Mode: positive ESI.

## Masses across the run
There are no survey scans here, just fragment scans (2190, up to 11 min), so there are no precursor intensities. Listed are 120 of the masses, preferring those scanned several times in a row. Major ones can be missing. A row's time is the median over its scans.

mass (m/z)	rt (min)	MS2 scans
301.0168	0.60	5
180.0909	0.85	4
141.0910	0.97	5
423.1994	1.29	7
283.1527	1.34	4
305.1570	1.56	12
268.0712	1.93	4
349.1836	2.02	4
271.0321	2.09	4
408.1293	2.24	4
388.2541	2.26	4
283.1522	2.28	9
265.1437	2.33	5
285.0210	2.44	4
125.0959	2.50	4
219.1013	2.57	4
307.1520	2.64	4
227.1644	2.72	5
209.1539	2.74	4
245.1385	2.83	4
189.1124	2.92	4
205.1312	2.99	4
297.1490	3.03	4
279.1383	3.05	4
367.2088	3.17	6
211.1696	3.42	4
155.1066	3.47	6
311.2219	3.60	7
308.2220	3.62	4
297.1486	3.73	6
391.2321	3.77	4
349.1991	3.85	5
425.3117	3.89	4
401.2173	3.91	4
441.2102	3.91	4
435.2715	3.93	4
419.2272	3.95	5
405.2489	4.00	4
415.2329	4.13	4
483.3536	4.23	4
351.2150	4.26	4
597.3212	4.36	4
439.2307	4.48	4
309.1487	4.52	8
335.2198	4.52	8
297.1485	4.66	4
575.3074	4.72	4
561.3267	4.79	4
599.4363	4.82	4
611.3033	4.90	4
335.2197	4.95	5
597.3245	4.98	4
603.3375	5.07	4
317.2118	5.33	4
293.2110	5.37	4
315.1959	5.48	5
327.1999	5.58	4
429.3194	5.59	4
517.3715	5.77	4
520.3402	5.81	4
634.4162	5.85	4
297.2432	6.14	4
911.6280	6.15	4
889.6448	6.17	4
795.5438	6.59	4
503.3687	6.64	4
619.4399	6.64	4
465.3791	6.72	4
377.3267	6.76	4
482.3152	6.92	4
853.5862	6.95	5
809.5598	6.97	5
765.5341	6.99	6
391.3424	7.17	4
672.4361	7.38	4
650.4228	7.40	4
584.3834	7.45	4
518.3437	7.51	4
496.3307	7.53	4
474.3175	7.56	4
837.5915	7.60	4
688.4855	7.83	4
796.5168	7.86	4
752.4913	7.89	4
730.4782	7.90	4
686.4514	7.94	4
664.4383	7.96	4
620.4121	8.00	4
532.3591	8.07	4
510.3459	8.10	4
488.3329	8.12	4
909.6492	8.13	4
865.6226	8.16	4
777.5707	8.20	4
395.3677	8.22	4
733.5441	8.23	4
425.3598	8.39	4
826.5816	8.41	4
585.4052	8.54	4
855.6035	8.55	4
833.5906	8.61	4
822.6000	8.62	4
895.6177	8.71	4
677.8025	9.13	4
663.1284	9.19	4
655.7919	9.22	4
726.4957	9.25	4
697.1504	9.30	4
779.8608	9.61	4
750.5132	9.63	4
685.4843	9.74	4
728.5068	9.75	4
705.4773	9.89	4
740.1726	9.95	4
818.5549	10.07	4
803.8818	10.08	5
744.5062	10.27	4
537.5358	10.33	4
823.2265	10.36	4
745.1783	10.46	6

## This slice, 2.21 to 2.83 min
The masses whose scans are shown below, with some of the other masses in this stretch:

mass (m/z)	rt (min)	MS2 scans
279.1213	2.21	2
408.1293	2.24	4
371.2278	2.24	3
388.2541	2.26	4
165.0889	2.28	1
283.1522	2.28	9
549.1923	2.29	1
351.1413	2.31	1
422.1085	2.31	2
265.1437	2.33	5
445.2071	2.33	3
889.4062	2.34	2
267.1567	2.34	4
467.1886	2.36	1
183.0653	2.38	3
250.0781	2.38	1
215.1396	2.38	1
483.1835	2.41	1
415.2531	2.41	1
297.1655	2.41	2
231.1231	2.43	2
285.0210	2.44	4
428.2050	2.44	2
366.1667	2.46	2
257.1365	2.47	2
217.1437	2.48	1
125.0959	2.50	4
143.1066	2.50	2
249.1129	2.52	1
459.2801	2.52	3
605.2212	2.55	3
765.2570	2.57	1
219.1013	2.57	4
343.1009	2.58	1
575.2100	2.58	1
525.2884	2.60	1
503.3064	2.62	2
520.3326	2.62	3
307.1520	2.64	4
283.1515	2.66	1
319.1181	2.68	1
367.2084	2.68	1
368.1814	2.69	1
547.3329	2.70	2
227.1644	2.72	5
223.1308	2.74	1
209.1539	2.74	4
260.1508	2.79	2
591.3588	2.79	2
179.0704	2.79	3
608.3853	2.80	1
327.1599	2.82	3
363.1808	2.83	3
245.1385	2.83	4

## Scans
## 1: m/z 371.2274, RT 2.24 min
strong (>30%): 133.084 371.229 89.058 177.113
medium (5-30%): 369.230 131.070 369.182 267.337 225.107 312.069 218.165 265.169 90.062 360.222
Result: Tentative composition C16H35O9+.

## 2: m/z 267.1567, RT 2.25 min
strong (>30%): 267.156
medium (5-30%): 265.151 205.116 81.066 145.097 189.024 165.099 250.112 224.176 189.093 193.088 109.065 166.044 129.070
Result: Tentative composition C13H24NaO4+. A better scan would help confirm this.

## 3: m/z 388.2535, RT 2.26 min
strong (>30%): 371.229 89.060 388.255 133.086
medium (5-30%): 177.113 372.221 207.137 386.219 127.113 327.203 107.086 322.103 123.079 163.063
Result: Ion formula C16H38NO9+; adduct and structure open.

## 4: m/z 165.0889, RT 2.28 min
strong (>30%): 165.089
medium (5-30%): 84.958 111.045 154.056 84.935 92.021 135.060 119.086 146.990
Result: Ion formula C8H14NaO2+; adduct and structure open. A better scan would help confirm this.

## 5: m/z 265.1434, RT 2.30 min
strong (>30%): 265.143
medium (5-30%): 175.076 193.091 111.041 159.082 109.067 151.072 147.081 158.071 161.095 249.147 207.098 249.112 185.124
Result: C15H21O4+; most likely C15H20O4 as [M+H]+. No structure assigned.

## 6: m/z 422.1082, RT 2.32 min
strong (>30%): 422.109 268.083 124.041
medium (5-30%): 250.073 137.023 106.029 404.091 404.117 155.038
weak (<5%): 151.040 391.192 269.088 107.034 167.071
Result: Ion formula C19H20NO10+; adduct and structure open. A better scan would help confirm this.

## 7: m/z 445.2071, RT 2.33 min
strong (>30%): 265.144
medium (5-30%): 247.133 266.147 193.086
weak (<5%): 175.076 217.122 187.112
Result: [M+H]+ of C21H32O10; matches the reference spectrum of C(=O)(O)C=C(C)C=CC1(O)C2(C)COC1(C)CC(OC1OC(CO)C(O)C(O)C1O)C2. Stereochemistry is not determined. (Lipids and lipid-like molecules > Prenol lipids).
Fragment ions: 265.144 C15H21O4+ loss of C6H12O6; 247.133 C15H19O3+ loss of C6H14O7; 217.122 C14H17O2+; 193.086 C11H13O3+; 187.112 C13H15O+

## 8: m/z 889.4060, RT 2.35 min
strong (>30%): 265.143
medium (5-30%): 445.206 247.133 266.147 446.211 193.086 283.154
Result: Appears at about the same time as scan 7, and together they fit one molecule, C21H32O10, as [M+H]+ there and [2M+H]+ here. The ion is then C42H65O20+.
Fragment ions: 445.206 C21H33O10+; 283.154 C15H23O5+; 265.143 C15H21O4+; 247.133 C15H19O3+; 193.086 C11H13O3+

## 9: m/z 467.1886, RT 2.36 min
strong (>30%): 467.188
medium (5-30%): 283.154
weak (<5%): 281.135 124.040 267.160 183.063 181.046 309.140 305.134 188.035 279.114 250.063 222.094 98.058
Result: Appears at about the same time as scan 7, and together they fit one molecule, C21H32O10, as [M+H]+ there and [M+Na]+ here. The ion is then C21H32NaO10+.

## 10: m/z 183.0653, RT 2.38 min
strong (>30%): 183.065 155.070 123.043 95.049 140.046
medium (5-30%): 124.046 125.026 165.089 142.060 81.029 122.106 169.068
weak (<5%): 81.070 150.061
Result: C9H11O4+; most likely C9H10O4 as [M+H]+. No structure assigned. A better scan would help confirm this. Confidence 0.92.
Chance of each structure for C9H10O4 [M+H]+: Syringaldehyde, COc1cc(C=O)cc(OC)c1O: 0.26; 5-hydroxy-2,4-dimethoxybenzaldehyde, COc1cc(OC)c(C=O)cc1O: 0.03; 4-hydroxy-2,5-dimethoxybenzaldehyde, COc1cc(C=O)c(OC)cc1O: 0.03; other: 0.68
Fragment ions: 183.065 C9H11O4+ (precursor); 155.070 C8H11O3+ loss of CO; 140.046 C7H8O3+•; 95.049 C6H7O+ loss of C3H4O3; 81.070 C6H9+ loss of C3H2O4

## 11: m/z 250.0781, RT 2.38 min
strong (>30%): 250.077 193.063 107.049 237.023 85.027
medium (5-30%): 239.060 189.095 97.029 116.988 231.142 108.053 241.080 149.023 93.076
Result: Unknown.

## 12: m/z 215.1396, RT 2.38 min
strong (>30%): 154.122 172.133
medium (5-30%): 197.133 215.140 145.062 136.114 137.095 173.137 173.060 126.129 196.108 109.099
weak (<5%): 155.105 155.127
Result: C10H19N2O3+; most likely C10H18N2O3 as [M+H]+. No structure assigned. A better scan would help confirm this. Confidence 0.89.
Chance of each structure for C10H18N2O3 [M+H]+: Dethiobiotin, CC1NC(=O)NC1CCCCCC(=O)O: 0.35; 2-[1-[(carbamoylamino)methyl]cyclohexyl]acetic acid, NC(=O)NCC1(CC(=O)O)CCCCC1: 0.03; other: 0.62
Fragment ions: 215.140 C10H19N2O3+ (precursor); 172.133 C9H18NO2+ loss of HNCO; 154.122 C9H16NO+ loss of CH3NO2; 137.095 C9H13O+ loss of CH6N2O2

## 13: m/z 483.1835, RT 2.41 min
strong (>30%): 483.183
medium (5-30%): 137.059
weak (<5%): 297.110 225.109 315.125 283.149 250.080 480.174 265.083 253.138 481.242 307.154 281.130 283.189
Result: [M+Na]+ of C21H32O11; a weak lead is CC(CCc1ccc(O)cc1)OC1OC(COC2OCC(O)(CO)C2O)C(O)C(O)C1O or something close to it. Another ion of the same compound would help confirm this. Confidence 0.67.
Fragment ions: 483.183 C21H32NaO11+ (precursor); 307.154 C17H23O5+ loss of C4H9NaO6; 297.110 C18H17O4+; 283.189 C16H27O4+ loss of C5H5NaO7; 250.080 C11H15NaO5+•; 225.109 C10H18NaO4+; 137.059 C8H9O2+

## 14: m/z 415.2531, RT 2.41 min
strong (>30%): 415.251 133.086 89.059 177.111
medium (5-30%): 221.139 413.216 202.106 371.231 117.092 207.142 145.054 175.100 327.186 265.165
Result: Likely Nonaethylene glycol, OCCOCCOCCOCCOCCOCCOCCOCCOCCO (C18H38O10, [M+H]+). Confidence 0.82. Class: Organooxygen compounds.
Chance of each structure for C18H38O10 [M+H]+: Nonaethylene glycol, OCCOCCOCCOCCOCCOCCOCCOCCOCCO: 0.82; OCCOCCOCCOCC(COCCO)COCCOCCOCCO: 0.04; OCCOCCOCCOCCOCCOCC(O)CCC(CO)(CO)CO: 0.03; other: 0.11
Fragment ions: 415.251 C18H39O10+ (precursor); 177.111 C8H17O4+ from *CCOCCOCCOCCO; 133.086 C6H13O3+ from *CCOCCOCCO; 117.092 C6H13O2+; 89.059 C4H9O2+ from *CCOCCO

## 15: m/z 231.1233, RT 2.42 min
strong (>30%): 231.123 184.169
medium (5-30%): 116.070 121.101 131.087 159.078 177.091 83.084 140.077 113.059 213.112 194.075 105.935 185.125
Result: Tentative composition C11H19O5+. A better scan would help confirm this.

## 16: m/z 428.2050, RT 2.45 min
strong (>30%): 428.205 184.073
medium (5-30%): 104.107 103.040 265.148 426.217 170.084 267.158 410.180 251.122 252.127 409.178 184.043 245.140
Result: A weak lead: LPC 9:1;O2, C17H34NO9P, [M+H]+. A better scan would help confirm this. Confidence 0.69.
Fragment ions: 428.205 C17H35NO9P+ (precursor); 267.158 C15H23O4+; 184.073 C5H15NO4P+; 104.107 C5H14NO+; 103.040 C7H5N+•

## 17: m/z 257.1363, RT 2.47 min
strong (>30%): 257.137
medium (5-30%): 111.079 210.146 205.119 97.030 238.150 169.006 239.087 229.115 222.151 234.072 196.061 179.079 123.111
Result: Losses from the precursor: C6H10O4 to 111.079.

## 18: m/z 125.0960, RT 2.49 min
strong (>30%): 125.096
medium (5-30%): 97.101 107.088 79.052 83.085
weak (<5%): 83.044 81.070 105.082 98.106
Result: Ion formula C8H13O+; adduct and structure open. A better scan would help confirm this.

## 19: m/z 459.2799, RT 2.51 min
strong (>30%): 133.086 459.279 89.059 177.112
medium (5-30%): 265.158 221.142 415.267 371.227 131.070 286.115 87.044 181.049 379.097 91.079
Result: Likely decaethylene glycol, OCCOCCOCCOCCOCCOCCOCCOCCOCCOCCO (C20H42O11, [M+H]+). Confidence 0.80. Class: Organooxygen compounds.
Chance of each structure for C20H42O11 [M+H]+: decaethylene glycol, OCCOCCOCCOCCOCCOCCOCCOCCOCCOCCO: 0.80; other: 0.20
Fragment ions: 459.279 C20H43O11+ (precursor); 371.227 C16H35O9+ from *OCCOCCOCCOCCOCCOCCOCCOCCO; 181.049 C9H9O4+; 177.112 C8H17O4+ from *CCOCCOCCOCCO; 133.086 C6H13O3+ from *CCOCCOCCO; 131.070 C6H11O3+; 89.059 C4H9O2+ from *CCOCCO; 87.044 C4H7O2+

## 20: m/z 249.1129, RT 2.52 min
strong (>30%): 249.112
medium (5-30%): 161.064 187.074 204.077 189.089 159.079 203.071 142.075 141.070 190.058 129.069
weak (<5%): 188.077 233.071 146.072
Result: Ion formula C14H17O4+; adduct and structure open. A better scan would help confirm this.

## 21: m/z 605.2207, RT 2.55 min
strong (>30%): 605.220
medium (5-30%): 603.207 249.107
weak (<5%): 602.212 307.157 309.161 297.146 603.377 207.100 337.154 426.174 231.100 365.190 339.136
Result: Ion formula C28H38NaO13+; adduct and structure open. A better scan would help confirm this.

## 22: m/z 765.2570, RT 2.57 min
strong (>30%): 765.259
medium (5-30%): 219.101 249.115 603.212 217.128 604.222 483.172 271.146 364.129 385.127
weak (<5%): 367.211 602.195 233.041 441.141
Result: [M+Na]+ of C34H46O18; a weak lead is Eleutheroside E, COc1cc(C2OCC3C(c4cc(OC)c(OC5OC(CO)C(O)C(O)C5O)c(OC)c4)OCC23)cc(OC)c1OC1OC(CO)C(O)C(O)C1O or something close to it.

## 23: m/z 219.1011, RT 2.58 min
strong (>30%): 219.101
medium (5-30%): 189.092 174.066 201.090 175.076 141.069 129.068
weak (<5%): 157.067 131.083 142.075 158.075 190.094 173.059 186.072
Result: Ion formula C13H15O3+; adduct and structure open. A better scan would help confirm this.

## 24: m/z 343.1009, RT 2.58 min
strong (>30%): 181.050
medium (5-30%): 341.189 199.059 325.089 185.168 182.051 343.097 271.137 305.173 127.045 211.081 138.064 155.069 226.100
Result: Tentative composition C15H19O9+. A better scan would help confirm this.

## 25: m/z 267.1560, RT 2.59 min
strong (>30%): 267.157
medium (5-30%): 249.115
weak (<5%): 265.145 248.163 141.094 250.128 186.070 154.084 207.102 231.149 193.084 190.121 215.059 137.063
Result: Tentative composition C13H24NaO4+. A better scan would help confirm this.

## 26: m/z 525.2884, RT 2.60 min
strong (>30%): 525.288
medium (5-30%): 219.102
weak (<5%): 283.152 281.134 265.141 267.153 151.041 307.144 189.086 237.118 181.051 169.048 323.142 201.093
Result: Ion formula C22H46NaO12+; adduct and structure open. Another ion of the same compound would help confirm this.

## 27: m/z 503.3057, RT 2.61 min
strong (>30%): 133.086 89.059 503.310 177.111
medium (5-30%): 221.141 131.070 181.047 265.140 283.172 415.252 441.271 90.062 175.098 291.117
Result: By mass alone: 133.086 C6H13O3+, 89.059 C4H9O2+. Commonly read as 133.086 (polyethylene glycol unit), 89.059 (polyethylene glycol unit), though other structures fit. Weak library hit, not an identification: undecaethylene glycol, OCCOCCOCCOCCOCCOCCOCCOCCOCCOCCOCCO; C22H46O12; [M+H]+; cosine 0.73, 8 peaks.

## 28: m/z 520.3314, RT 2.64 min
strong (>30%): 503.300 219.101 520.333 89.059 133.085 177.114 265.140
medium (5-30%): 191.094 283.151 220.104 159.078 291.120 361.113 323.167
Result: Ion formula C22H50NO12+; adduct and structure open. A better scan would help confirm this.

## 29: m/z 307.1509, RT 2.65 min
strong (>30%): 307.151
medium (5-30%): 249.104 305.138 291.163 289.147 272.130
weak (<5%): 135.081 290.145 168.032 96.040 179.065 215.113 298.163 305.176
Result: Tentative composition C15H24NaO5+. A better scan would help confirm this.

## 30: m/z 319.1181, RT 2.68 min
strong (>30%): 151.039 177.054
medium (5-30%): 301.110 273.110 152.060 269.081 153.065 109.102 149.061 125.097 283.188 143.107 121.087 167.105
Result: C17H19O6+; most likely C17H18O6 as [M+H]+. No structure assigned. Confidence 0.81.
Fragment ions: 269.081 C16H13O4+; 177.054 C10H9O3+ loss of C7H10O3; 151.039 C8H7O3+ loss of C9H12O3

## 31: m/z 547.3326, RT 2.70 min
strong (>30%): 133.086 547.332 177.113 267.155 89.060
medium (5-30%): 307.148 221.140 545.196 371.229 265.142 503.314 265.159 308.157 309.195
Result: Tentative composition C24H51O13+. A better scan would help confirm this.

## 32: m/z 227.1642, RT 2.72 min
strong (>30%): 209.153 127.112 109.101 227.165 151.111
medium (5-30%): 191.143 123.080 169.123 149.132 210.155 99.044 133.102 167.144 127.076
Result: C13H23O3+; most likely C13H22O3 as [M+H]+. No structure assigned. Confidence 0.89.
Chance of each structure for C13H22O3 [M+H]+: 6,6-dimethyl-2,5,10-undecanetrione, CC(=O)CCCC(C)(C)C(=O)CCC(C)=O: 0.19; other: 0.81
Fragment ions: 227.165 C13H23O3+ (precursor); 209.153 C13H21O2+ loss of H2O; 191.143 C13H19O+ loss of 2 H2O; 169.123 C10H17O2+ loss of C3H6O; 151.111 C10H15O+ loss of C3H8O2; 149.132 C11H17+ loss of C2H6O3; 127.112 C8H15O+ loss of C5H8O2; 127.076 C7H11O2+ loss of C6H12O; 123.080 C8H11O+ loss of C5H12O2; 109.101 C8H13+ loss of C5H10O3; 99.044 C5H7O2+ loss of C8H16O

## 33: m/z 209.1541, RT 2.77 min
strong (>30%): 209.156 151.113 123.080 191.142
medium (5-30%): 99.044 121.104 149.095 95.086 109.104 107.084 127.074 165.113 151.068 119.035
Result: By mass alone: 123.080 C8H11O+, 99.044 C5H7O2+, 95.086 C7H11+.

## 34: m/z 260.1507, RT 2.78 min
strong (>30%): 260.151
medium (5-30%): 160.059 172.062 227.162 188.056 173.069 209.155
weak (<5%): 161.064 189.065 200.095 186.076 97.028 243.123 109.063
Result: Tentative composition C13H18N5O+.

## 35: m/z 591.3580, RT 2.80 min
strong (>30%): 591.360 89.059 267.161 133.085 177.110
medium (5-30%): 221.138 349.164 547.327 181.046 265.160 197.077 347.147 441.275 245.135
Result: Likely HO-PEG13-OH, OCCOCCOCCOCCOCCOCCOCCOCCOCCOCCOCCOCCOCCO (C26H54O14, [M+H]+).

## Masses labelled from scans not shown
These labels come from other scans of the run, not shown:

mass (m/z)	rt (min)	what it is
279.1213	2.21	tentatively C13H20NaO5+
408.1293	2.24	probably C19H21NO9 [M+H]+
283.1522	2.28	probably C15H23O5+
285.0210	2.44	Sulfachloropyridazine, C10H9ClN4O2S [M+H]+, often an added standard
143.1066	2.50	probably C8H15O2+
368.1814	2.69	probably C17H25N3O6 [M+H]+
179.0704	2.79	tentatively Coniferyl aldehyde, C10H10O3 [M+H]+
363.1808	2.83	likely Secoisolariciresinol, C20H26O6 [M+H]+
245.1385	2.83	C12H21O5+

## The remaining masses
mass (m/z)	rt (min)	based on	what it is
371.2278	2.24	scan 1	tentatively C16H35O9+, in a PEG-type series, so probably a contaminant
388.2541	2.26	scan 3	probably C16H38NO9+
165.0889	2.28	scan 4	probably C8H14NaO2+
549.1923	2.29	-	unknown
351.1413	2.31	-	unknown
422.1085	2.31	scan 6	probably C19H20NO10+
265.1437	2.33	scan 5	probably C15H20O4 [M+H]+
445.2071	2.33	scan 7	putatively CC(C=CC1(O)C2(C)COC1(C)CC(OC1OC(CO)C(O)C(O)C1O)C2)=CC(=O)O or an isomer, C21H32O10 [M+H]+
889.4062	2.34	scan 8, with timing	probably [2M+H]+ of the molecule that gives 445.2071 (C21H32O10)
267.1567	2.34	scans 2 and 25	tentatively C13H24NaO4+
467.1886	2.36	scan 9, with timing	probably [M+Na]+ of the molecule that gives 445.2071 (C21H32O10)
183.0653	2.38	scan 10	probably C9H10O4 [M+H]+
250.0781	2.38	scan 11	unknown
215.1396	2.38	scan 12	probably C10H18N2O3 [M+H]+
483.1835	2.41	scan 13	tentatively CC(CCc1ccc(O)cc1)OC1OC(COC2OCC(O)(CO)C2O)C(O)C(O)C1O or an isomer, C21H32O11 [M+Na]+
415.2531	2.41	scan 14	likely Nonaethylene glycol, C18H38O10 [M+H]+, usually a lab contaminant
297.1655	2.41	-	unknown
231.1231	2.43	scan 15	tentatively C11H19O5+
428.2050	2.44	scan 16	tentatively LPC 9:1;O2, C17H34NO9P [M+H]+
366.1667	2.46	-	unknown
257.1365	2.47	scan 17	unknown
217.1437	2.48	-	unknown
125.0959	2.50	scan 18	probably C8H13O+
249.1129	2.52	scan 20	probably C14H17O4+
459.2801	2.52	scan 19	likely decaethylene glycol, C20H42O11 [M+H]+, usually a lab contaminant
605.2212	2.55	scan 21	probably C28H38NaO13+
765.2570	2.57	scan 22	tentatively Eleutheroside E or an isomer, C34H46O18 [M+Na]+
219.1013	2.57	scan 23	probably C13H15O3+
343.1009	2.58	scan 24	tentatively C15H19O9+
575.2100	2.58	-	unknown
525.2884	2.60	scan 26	probably C22H46NaO12+
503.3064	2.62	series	likely a PEG-type polymer or detergent, in a series with steps of C2H4O
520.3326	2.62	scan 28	probably C22H50NO12+
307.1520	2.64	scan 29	tentatively C15H24NaO5+
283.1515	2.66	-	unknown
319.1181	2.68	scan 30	probably C17H18O6 [M+H]+
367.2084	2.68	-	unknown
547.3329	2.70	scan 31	tentatively C24H51O13+, in a PEG-type series, so probably a contaminant
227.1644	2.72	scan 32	probably C13H22O3 [M+H]+
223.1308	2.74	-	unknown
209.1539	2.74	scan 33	unknown
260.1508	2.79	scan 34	tentatively C13H18N5O+
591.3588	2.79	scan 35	likely HO-PEG13-OH, C26H54O14 [M+H]+, usually a lab contaminant
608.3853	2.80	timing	probably [M+NH4]+ of the molecule that gives 591.3588 (likely HO-PEG13-OH), usually a lab contaminant
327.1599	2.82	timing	probably [M+H-2H2O]+ of the molecule that gives 363.1808 (likely Secoisolariciresinol)

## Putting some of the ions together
- At 2.33 min, 3 masses probably come from one molecule, putatively CC(C=CC1(O)C2(C)COC1(C)CC(OC1OC(CO)C(O)C(O)C1O)C2)=CC(=O)O or an isomer (C21H32O10): 445.2071 [M+H]+, 467.1886 [M+Na]+ and 889.4062 [2M+H]+.
- At 2.79 min, 2 masses probably come from one molecule, likely HO-PEG13-OH (C26H54O14), usually a lab contaminant: 591.3588 [M+H]+ and 608.3853 [M+NH4]+.
- At 2.83 min, 2 masses probably come from one molecule, likely Secoisolariciresinol (C20H26O6): 363.1808 [M+H]+ and 327.1599 [M+H-2H2O]+.